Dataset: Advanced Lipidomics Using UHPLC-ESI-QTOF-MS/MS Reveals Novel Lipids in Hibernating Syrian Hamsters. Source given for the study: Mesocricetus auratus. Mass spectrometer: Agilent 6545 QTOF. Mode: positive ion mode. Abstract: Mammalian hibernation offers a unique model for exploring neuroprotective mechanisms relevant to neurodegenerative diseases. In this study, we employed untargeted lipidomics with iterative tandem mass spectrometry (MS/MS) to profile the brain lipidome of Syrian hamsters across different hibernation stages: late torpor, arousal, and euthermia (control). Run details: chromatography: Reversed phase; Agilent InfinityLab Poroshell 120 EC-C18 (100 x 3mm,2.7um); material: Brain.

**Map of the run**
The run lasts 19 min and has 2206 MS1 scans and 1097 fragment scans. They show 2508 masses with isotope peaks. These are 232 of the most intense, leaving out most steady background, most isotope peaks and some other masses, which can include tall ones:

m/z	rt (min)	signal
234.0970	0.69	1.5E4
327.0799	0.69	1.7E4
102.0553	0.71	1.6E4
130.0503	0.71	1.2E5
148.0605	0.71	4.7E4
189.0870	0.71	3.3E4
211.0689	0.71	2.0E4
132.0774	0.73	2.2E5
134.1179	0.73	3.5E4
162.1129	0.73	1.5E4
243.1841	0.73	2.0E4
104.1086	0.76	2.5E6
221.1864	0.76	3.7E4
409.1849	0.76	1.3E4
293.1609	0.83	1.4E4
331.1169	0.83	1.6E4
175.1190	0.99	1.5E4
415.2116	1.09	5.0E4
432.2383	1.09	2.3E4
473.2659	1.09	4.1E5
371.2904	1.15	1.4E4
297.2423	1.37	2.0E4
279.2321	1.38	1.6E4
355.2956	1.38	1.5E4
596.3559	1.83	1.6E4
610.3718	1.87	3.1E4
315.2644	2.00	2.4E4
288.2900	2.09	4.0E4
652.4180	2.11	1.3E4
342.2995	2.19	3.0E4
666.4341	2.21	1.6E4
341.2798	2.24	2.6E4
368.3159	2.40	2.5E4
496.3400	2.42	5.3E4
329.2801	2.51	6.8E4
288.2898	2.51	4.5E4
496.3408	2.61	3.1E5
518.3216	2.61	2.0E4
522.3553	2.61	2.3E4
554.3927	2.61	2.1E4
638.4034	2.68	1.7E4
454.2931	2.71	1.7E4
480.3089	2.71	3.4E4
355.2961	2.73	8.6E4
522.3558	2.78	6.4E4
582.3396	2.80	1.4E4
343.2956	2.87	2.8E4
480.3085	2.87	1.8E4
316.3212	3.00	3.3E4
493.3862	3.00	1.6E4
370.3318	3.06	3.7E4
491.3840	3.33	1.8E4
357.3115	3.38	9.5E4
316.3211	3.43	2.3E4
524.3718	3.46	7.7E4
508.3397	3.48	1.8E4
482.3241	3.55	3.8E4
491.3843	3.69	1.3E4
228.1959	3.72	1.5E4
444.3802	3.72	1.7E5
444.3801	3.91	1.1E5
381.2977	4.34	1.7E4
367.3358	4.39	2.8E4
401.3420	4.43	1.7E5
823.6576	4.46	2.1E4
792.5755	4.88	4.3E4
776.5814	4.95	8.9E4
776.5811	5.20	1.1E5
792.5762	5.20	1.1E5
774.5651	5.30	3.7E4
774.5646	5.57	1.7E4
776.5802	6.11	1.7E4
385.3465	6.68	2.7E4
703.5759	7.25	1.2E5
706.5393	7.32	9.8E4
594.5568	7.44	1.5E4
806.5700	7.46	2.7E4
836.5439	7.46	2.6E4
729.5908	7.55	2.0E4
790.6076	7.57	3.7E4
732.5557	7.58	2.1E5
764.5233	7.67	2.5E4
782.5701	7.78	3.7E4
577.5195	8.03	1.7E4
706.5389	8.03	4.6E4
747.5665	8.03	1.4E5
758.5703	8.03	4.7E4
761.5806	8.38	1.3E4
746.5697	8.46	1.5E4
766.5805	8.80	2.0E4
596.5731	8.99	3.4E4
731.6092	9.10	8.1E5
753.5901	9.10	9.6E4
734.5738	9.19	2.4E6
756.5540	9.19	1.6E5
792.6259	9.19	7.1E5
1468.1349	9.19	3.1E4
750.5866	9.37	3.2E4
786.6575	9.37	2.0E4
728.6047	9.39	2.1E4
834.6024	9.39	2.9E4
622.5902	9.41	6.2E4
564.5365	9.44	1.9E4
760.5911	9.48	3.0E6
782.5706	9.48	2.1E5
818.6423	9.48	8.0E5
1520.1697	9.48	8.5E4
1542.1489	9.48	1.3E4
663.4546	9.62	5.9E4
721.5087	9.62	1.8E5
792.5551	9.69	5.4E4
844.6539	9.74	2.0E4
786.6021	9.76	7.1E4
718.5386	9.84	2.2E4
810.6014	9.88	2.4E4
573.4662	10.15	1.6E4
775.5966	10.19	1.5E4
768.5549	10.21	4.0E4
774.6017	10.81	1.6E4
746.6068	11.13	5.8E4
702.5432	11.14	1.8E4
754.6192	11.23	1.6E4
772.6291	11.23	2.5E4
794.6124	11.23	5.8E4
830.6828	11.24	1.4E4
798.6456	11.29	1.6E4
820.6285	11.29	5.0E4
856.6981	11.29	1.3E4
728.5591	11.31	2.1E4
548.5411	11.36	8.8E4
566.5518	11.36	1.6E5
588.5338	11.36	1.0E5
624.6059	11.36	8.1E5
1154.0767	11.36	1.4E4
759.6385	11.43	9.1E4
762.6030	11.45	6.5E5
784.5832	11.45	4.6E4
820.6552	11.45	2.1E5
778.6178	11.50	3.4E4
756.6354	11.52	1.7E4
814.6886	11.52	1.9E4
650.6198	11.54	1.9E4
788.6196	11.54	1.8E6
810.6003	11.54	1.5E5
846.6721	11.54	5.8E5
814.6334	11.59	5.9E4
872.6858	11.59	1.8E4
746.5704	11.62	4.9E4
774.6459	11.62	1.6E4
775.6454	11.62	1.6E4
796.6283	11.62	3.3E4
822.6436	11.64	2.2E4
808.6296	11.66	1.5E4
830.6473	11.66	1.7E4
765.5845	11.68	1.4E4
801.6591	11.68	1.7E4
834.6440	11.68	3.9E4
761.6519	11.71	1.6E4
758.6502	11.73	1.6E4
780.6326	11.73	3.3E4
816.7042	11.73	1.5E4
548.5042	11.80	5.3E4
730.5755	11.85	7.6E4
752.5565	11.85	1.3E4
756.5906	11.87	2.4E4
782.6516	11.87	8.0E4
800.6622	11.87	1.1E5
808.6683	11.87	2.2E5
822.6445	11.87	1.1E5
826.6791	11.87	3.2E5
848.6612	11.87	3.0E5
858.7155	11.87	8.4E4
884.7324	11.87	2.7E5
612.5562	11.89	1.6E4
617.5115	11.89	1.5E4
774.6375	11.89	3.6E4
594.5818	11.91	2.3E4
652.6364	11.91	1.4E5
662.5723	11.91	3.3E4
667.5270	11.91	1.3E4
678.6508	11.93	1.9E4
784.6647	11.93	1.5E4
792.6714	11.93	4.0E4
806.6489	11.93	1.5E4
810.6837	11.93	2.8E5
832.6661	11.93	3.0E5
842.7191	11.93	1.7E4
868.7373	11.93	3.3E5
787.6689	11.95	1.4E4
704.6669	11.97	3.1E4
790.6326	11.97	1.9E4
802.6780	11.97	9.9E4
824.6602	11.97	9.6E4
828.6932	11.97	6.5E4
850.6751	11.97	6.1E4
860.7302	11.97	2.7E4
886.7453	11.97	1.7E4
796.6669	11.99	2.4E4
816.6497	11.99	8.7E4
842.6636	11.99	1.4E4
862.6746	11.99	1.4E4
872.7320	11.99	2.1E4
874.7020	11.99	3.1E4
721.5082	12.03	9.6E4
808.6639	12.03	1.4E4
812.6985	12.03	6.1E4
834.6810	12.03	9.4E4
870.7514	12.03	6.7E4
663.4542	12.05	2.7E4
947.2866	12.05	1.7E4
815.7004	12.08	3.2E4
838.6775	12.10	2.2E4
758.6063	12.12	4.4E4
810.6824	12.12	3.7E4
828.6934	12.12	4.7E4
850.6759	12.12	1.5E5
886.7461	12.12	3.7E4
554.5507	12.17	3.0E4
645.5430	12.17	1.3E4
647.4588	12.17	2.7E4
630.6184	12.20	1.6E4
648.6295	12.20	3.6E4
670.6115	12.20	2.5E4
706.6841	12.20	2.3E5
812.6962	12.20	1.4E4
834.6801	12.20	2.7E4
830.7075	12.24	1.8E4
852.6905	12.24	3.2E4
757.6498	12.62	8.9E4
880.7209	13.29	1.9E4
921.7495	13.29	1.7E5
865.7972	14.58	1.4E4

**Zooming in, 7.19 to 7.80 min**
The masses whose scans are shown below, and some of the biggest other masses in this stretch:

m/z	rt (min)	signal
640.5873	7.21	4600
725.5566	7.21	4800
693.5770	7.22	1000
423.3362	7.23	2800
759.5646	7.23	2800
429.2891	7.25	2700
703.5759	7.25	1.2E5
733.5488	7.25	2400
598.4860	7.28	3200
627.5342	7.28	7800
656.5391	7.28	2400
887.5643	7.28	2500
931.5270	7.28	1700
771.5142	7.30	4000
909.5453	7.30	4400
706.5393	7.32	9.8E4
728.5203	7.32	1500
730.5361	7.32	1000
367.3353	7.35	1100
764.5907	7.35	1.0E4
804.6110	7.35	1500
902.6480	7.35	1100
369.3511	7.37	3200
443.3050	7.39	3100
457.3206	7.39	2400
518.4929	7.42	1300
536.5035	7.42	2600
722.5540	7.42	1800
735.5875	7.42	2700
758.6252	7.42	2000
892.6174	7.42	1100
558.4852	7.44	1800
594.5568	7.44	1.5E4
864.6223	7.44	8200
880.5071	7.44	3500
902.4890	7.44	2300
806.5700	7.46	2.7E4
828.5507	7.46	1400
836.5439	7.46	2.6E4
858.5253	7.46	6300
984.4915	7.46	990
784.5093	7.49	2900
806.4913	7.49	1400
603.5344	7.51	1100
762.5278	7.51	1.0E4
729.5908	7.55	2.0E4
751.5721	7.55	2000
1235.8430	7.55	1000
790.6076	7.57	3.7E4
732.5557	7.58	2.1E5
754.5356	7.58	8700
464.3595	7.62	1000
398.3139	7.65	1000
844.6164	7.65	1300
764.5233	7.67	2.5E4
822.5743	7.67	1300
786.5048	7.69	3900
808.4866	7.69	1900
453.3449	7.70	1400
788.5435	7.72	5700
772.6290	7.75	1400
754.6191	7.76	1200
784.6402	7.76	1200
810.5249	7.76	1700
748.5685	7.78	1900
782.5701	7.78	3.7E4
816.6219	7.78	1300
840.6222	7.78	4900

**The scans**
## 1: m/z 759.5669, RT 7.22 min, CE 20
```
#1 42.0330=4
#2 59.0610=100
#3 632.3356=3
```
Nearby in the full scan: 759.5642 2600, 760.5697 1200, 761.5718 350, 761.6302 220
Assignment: By mass alone: 59.0610 C2H7N2+. Formula candidates: C41H80N2O8P+, score 0.15.

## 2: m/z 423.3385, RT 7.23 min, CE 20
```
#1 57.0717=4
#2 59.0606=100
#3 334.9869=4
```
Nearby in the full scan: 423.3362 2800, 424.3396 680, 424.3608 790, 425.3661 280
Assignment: By mass alone: 59.0606 C2H7N2+. Formula candidates: C28H43N2O+, score 0.43.

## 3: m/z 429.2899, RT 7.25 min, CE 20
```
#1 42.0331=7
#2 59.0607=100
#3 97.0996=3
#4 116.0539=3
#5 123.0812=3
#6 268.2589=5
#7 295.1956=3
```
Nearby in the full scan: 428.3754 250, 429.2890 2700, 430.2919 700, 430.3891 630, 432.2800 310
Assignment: By mass alone: 59.0607 C2H7N2+, 42.0331 C2H4N+.

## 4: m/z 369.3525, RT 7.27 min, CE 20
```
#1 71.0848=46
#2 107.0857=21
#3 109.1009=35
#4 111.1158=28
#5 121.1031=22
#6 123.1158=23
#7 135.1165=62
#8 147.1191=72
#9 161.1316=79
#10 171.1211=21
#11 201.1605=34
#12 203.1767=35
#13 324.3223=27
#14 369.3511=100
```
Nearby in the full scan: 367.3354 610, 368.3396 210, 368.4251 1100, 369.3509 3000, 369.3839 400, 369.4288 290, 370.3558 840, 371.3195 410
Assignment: The ion is C27H45+. Estimated probability 0.93. Likely class: Steroids and steroid derivatives.
Peak formulas, by exact mass: 71.0848 C5H11+ | 107.0857 C8H11+ | 109.1009 C8H13+ | 111.1158 C8H15+ | 123.1158 C9H15+ | 135.1165 C10H15+ | 161.1316 C12H17+ | 203.1767 C15H23+ (loss of C12H22) | 369.3511 C27H45+ (precursor)
Candidates, with the chance of each: Cholesterol, CC(C)CCCC(C)C1CCC2C3CC=C4CC(O)CCC4(C)C3CCC12C as [M+H-H2O]+, p=18% | CC(C)CCCC(C)C1CCC2C3C(O)CC4=CCCCC4(C)C3CCC12C as [M+H-H2O]+, p=5% | CC(C)CCCC(C)C1CCC2C3CC(O)C4=CCCCC4(C)C3CCC12C as [M+H-H2O]+, p=5% | CC(C)=CCCC(C)C1CCC2C3CC=C4CCCCC4(C)C3CCC12C as [M+H]+, p=3% | something else, p=69%

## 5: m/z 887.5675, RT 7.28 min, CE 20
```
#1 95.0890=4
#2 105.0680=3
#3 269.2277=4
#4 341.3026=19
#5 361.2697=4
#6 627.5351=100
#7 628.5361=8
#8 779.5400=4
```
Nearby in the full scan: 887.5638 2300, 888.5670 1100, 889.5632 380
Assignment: C47H84O13P+; most likely C47H83O13P as [M+H]+. No structure assigned. Estimated probability 0.95. Likely class: Glycerophospholipids.
Peak formulas, by exact mass: 341.3026 C21H41O3+ | 361.2697 C23H37O3+ | 627.5351 C41H71O4+ | 779.5400 C41H80O11P+ (loss of C6H4O2)

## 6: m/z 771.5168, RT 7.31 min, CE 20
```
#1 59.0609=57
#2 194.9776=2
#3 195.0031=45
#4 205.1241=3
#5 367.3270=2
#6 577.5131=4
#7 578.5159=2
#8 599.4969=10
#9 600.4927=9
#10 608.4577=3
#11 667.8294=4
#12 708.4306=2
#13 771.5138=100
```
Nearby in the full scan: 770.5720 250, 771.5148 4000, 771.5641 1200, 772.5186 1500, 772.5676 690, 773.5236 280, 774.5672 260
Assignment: Best ion formula, uncertain: C40H77NaO10P+. Estimated probability 0.74. Likely class: Glycerophospholipids. This ion alone may not settle the call.
Peak formulas, by exact mass: 205.1241 C13H17O2+ | 771.5138 C40H77NaO10P+ (precursor)

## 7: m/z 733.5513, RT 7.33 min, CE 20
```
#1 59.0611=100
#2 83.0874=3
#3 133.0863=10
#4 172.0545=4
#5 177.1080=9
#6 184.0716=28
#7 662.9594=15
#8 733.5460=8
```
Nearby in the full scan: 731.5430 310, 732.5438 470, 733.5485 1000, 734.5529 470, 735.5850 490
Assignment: Best ion formula, uncertain: C39H78N2O8P+.
Peak formulas, by exact mass: 59.0611 C2H7N2+ | 184.0716 C5H15NO4P+ | 733.5460 C39H78N2O8P+ (precursor)

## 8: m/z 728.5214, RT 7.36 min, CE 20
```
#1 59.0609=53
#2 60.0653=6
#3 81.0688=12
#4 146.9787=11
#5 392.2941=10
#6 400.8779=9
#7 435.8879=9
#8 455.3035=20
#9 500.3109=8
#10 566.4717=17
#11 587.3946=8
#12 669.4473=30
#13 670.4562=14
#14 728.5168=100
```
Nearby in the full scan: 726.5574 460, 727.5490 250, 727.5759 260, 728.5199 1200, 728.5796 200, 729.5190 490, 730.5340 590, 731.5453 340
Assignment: Precursor loses C3H9N to 669.4473, C6H10O5 to 566.4717. By mass alone: 59.0609 C2H7N2+.

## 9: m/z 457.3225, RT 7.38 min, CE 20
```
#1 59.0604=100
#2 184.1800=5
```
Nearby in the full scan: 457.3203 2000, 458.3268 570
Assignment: By mass alone: 59.0604 C2H7N2+. Formula candidates: C31H41N2O+, score 0.36.

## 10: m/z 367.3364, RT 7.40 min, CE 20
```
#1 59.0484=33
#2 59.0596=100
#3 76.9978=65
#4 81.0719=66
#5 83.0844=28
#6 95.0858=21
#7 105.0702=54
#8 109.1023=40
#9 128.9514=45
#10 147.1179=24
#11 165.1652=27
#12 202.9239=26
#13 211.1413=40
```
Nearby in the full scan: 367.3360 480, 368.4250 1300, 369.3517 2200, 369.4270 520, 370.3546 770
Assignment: By mass alone: 165.1652 C12H21+, 109.1023 C8H13+, 83.0844 C6H11+, 59.0596 C2H7N2+, 59.0484 C3H7O+.

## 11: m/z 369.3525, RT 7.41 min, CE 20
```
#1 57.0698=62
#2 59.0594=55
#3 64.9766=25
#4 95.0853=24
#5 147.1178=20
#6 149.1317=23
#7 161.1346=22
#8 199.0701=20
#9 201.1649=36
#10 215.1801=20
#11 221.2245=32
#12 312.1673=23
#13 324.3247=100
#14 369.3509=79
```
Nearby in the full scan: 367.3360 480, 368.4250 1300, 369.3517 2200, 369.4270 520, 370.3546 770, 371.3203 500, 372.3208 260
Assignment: The ion is C27H45+. A better scan would help confirm this.

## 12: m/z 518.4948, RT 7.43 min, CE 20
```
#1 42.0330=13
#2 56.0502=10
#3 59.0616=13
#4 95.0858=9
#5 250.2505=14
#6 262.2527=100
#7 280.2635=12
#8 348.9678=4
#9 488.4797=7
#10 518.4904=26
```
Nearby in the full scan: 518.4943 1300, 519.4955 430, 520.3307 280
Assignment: The ion is C34H64NO2+. Estimated probability 0.91.
Peak formulas, by exact mass: 42.0330 C2H4N+ | 56.0502 C3H6N+ | 95.0858 C7H11+ | 250.2505 C17H32N+ | 262.2527 C18H32N+ | 280.2635 C18H34NO+ | 488.4797 C33H62NO+ (loss of CH2O) | 518.4904 C34H64NO2+ (precursor)

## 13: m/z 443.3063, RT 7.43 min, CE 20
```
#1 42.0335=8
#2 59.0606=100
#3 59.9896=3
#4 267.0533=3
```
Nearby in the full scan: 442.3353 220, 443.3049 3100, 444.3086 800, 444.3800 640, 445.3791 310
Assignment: By mass alone: 59.0606 C2H7N2+, 42.0335 C2H4N+.

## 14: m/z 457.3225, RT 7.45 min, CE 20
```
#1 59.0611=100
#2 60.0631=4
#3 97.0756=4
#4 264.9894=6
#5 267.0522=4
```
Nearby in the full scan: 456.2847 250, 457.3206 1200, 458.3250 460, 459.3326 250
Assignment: By mass alone: 59.0611 C2H7N2+. Formula candidates: C31H41N2O+, score 0.26.

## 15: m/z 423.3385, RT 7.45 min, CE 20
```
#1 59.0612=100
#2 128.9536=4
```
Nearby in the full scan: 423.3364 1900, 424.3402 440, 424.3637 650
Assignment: By mass alone: 59.0612 C2H7N2+. Formula candidates: C28H43N2O+, score 0.36.

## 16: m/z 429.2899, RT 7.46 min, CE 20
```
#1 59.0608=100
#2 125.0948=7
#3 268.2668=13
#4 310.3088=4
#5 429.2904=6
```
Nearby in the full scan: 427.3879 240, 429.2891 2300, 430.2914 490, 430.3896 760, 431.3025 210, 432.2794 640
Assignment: By mass alone: 59.0608 C2H7N2+. Formula candidates: C29H37N2O+, score 0.28.

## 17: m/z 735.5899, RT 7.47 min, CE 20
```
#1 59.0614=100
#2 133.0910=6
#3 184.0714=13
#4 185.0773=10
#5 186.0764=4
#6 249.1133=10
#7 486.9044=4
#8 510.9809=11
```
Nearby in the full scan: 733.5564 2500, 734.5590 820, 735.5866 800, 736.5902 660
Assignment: By mass alone: 59.0614 C2H7N2+. Formula candidates: C43H79N2O7+, score 0.08.

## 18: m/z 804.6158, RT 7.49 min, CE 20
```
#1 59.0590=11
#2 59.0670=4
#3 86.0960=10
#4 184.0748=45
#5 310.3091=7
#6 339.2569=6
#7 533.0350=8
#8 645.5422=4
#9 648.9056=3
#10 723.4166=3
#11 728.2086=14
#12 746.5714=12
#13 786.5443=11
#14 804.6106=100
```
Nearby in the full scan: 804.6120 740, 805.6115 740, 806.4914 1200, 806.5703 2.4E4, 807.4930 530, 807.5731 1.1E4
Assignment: By mass alone: 86.0960 C5H12N+, 59.0590 C2H7N2+.

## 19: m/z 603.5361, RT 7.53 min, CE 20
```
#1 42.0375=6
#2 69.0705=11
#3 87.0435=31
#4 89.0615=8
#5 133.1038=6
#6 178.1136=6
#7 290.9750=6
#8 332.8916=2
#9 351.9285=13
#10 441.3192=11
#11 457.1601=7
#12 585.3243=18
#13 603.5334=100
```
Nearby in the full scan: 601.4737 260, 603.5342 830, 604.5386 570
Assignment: Best ion formula, uncertain: C39H71O4+. A better scan would help confirm this.

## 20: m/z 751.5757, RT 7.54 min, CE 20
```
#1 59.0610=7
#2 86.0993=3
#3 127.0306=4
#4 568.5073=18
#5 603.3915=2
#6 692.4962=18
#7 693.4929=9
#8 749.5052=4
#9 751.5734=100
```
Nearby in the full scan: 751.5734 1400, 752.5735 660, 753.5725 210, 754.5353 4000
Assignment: Likely the lipid SM 36:2;O2 (C41H81N2O6P, [M+Na]+). Estimated probability 0.75.
Peak formulas, by exact mass: 59.0610 C2H7N2+ | 692.4962 C38H72NNaO6P+ (loss of C3H9N) | 693.4929 C37H71N2NaO6P+ (loss of C4H10) | 751.5734 C41H81N2NaO6P+ (precursor)

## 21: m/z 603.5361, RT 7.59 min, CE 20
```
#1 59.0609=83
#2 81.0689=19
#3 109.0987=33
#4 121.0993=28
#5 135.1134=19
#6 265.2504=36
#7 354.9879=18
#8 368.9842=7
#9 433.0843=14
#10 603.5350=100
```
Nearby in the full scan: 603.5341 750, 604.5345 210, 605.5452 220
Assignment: Best ion formula, uncertain: C39H71O4+.

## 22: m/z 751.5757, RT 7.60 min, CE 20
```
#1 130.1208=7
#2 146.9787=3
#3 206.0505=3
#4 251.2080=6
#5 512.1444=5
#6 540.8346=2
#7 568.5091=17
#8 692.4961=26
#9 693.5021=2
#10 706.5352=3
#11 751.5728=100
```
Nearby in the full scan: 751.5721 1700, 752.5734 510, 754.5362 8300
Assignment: Likely the lipid SM 36:2;O2 (C41H81N2O6P, [M+Na]+). Estimated probability 0.75.
Peak formulas, by exact mass: 130.1208 C7H16NO+ | 251.2080 C13H28N2NaO+ | 692.4961 C38H72NNaO6P+ (loss of C3H9N) | 751.5728 C41H81N2NaO6P+ (precursor)

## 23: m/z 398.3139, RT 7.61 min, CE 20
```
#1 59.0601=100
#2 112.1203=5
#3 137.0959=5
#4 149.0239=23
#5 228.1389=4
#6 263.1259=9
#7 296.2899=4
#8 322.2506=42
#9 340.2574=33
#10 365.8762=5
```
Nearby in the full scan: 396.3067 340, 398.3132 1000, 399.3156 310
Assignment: By mass alone: 59.0601 C2H7N2+. Formula candidates: C20H40N5O3+, score 0.38.

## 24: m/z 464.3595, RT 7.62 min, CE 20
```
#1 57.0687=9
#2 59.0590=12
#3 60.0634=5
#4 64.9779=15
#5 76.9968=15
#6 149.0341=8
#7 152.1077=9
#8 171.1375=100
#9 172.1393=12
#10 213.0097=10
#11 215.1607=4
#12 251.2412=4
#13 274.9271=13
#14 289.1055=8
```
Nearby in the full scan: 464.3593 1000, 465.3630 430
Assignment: [M+NH4]+ of C24H46O7; probably Tetraethylene glycol di(2-ethylhexanoate), CCCCC(CC)C(=O)OCCOCCOCCOCCOC(=O)C(CC)CCCC or a near isomer. Estimated probability 0.77.
Peak formulas, by exact mass: 57.0687 C4H9+ | 152.1077 C9H14NO+ | 171.1375 C10H19O2+
Candidates for C24H46O7 [M+NH4]+, with the chance of each: Tetraethylene glycol di(2-ethylhexanoate), CCCCC(CC)C(=O)OCCOCCOCCOCCOC(=O)C(CC)CCCC, p=42% | 2-[2-[2-(2-octanoyloxyethoxy)ethoxy]ethoxy]ethyl octanoate, CCCCCCCC(=O)OCCOCCOCCOCCOC(=O)CCCCCCC, p=4% | CCCCCCCC(=O)OCCOCCOCCOCCOC(=O)C(CC)CCCC, p=3% | something else, p=51%

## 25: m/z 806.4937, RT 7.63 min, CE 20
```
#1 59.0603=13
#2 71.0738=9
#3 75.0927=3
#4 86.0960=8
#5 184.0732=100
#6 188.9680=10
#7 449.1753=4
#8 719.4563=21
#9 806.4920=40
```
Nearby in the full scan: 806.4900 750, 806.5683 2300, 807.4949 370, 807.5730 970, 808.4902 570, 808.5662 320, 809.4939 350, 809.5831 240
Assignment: By mass alone: 86.0960 C5H12N+, 59.0603 C2H7N2+. The spectrum may be mixed.

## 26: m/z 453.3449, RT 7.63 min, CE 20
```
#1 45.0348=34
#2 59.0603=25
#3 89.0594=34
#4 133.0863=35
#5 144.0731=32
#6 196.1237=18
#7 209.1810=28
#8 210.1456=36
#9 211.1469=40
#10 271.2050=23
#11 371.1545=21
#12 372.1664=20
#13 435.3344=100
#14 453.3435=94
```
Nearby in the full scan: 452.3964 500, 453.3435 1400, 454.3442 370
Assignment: Precursor loses H2O to 435.3344. By mass alone: 89.0594 C4H9O2+, 59.0603 C2H7N2+, 45.0348 C2H5O+. Possible markers: 89.0594 (polyethylene glycol unit).

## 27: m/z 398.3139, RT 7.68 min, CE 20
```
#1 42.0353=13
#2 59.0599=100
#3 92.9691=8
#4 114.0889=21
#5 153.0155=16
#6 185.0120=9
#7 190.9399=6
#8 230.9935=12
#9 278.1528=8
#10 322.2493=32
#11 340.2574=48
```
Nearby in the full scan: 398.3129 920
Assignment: By mass alone: 59.0599 C2H7N2+, 42.0353 C2H4N+. Formula candidates: C20H40N5O3+, score 0.16.

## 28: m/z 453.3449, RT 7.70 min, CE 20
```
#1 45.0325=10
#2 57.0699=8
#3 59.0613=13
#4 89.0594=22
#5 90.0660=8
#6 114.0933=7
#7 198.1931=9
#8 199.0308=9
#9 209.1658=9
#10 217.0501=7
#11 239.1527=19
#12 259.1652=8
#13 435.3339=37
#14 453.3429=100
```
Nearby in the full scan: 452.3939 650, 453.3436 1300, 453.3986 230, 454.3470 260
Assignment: Precursor loses H2O to 435.3339. By mass alone: 89.0594 C4H9O2+, 59.0613 C2H7N2+, 57.0699 C4H9+, 45.0325 C2H5O+. Possible markers: 89.0594 (polyethylene glycol unit). Formula candidates: C24H45N4O4+, score 0.48; C27H46N2NaO2+, score 0.08.

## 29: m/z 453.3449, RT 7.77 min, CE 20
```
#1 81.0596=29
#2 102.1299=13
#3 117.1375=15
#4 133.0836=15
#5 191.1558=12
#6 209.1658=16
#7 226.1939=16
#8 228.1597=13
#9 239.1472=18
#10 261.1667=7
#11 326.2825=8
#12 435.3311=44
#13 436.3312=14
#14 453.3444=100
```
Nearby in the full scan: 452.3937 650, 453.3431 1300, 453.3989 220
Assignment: Precursor loses H2O to 435.3311. By mass alone: 117.1375 C6H17N2+.

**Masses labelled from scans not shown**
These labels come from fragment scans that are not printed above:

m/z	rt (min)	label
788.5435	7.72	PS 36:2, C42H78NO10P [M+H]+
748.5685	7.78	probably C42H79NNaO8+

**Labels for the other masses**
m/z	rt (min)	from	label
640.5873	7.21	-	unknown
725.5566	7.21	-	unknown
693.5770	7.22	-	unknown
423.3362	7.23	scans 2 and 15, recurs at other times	unknown (perhaps background, or a peak's tail)
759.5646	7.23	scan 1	unknown
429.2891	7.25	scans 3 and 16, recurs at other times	unknown (perhaps background, or a peak's tail)
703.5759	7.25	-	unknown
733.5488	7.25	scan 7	tentatively C39H78N2O8P+
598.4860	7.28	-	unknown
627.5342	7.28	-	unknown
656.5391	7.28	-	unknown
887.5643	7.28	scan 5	probably C47H83O13P [M+H]+
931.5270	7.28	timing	probably [M+2Na-H]+ of the molecule that gives 887.5643 (C47H83O13P)
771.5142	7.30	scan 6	tentatively C40H77NaO10P+
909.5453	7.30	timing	probably [M+Na]+ of the molecule that gives 887.5643 (C47H83O13P)
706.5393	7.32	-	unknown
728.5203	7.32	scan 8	unknown
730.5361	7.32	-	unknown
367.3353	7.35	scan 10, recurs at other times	unknown (perhaps background, or a peak's tail)
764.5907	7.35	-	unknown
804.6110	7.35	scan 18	unknown
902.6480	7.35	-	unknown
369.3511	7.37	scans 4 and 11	C27H45+
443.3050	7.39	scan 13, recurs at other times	unknown (perhaps background, or a peak's tail)
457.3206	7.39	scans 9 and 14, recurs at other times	unknown (perhaps background, or a peak's tail)
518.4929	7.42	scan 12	C34H64NO2+
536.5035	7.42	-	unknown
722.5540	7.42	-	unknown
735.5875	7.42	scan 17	unknown
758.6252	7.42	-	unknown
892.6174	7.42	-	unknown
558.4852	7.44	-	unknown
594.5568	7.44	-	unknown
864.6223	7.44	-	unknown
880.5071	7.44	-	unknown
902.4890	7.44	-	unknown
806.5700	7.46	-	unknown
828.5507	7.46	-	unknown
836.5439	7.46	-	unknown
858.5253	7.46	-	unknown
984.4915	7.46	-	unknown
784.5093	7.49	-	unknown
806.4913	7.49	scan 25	unknown
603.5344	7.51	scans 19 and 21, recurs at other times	tentatively C39H71O4+ (perhaps background, or a peak's tail)
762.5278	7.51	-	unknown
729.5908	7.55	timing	probably [M+H]+ of the molecule that gives 751.5721 (likely SM 36:2;O2)
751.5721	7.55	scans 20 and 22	likely SM 36:2;O2, C41H81N2O6P [M+Na]+
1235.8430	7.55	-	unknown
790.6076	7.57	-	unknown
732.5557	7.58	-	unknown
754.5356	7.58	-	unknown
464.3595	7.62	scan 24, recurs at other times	likely Tetraethylene glycol di(2-ethylhexanoate) or an isomer, C24H46O7 [M+NH4]+, usually a lab contaminant (perhaps background, or a peak's tail)
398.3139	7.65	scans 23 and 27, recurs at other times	unknown (perhaps background, or a peak's tail)
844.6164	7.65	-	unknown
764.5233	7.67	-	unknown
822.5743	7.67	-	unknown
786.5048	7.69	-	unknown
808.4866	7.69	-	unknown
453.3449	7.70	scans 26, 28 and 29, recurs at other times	unknown (perhaps background, or a peak's tail)
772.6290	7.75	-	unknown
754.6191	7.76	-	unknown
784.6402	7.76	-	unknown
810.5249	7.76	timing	probably [M+Na]+ of the molecule that gives 788.5435 (PS 36:2)
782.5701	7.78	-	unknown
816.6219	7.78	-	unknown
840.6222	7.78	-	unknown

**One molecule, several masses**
- At 7.28 min, 3 masses probably come from one molecule, C47H83O13P: 887.5643 [M+H]+, 909.5453 [M+Na]+ and 931.5270 [M+2Na-H]+.
- At 7.55 min, 2 masses probably come from one molecule, likely SM 36:2;O2 (C41H81N2O6P): 751.5721 [M+Na]+ and 729.5908 [M+H]+.
- At 7.72 min, 2 masses probably come from one molecule, PS 36:2 (C42H78NO10P): 788.5435 [M+H]+ and 810.5249 [M+Na]+.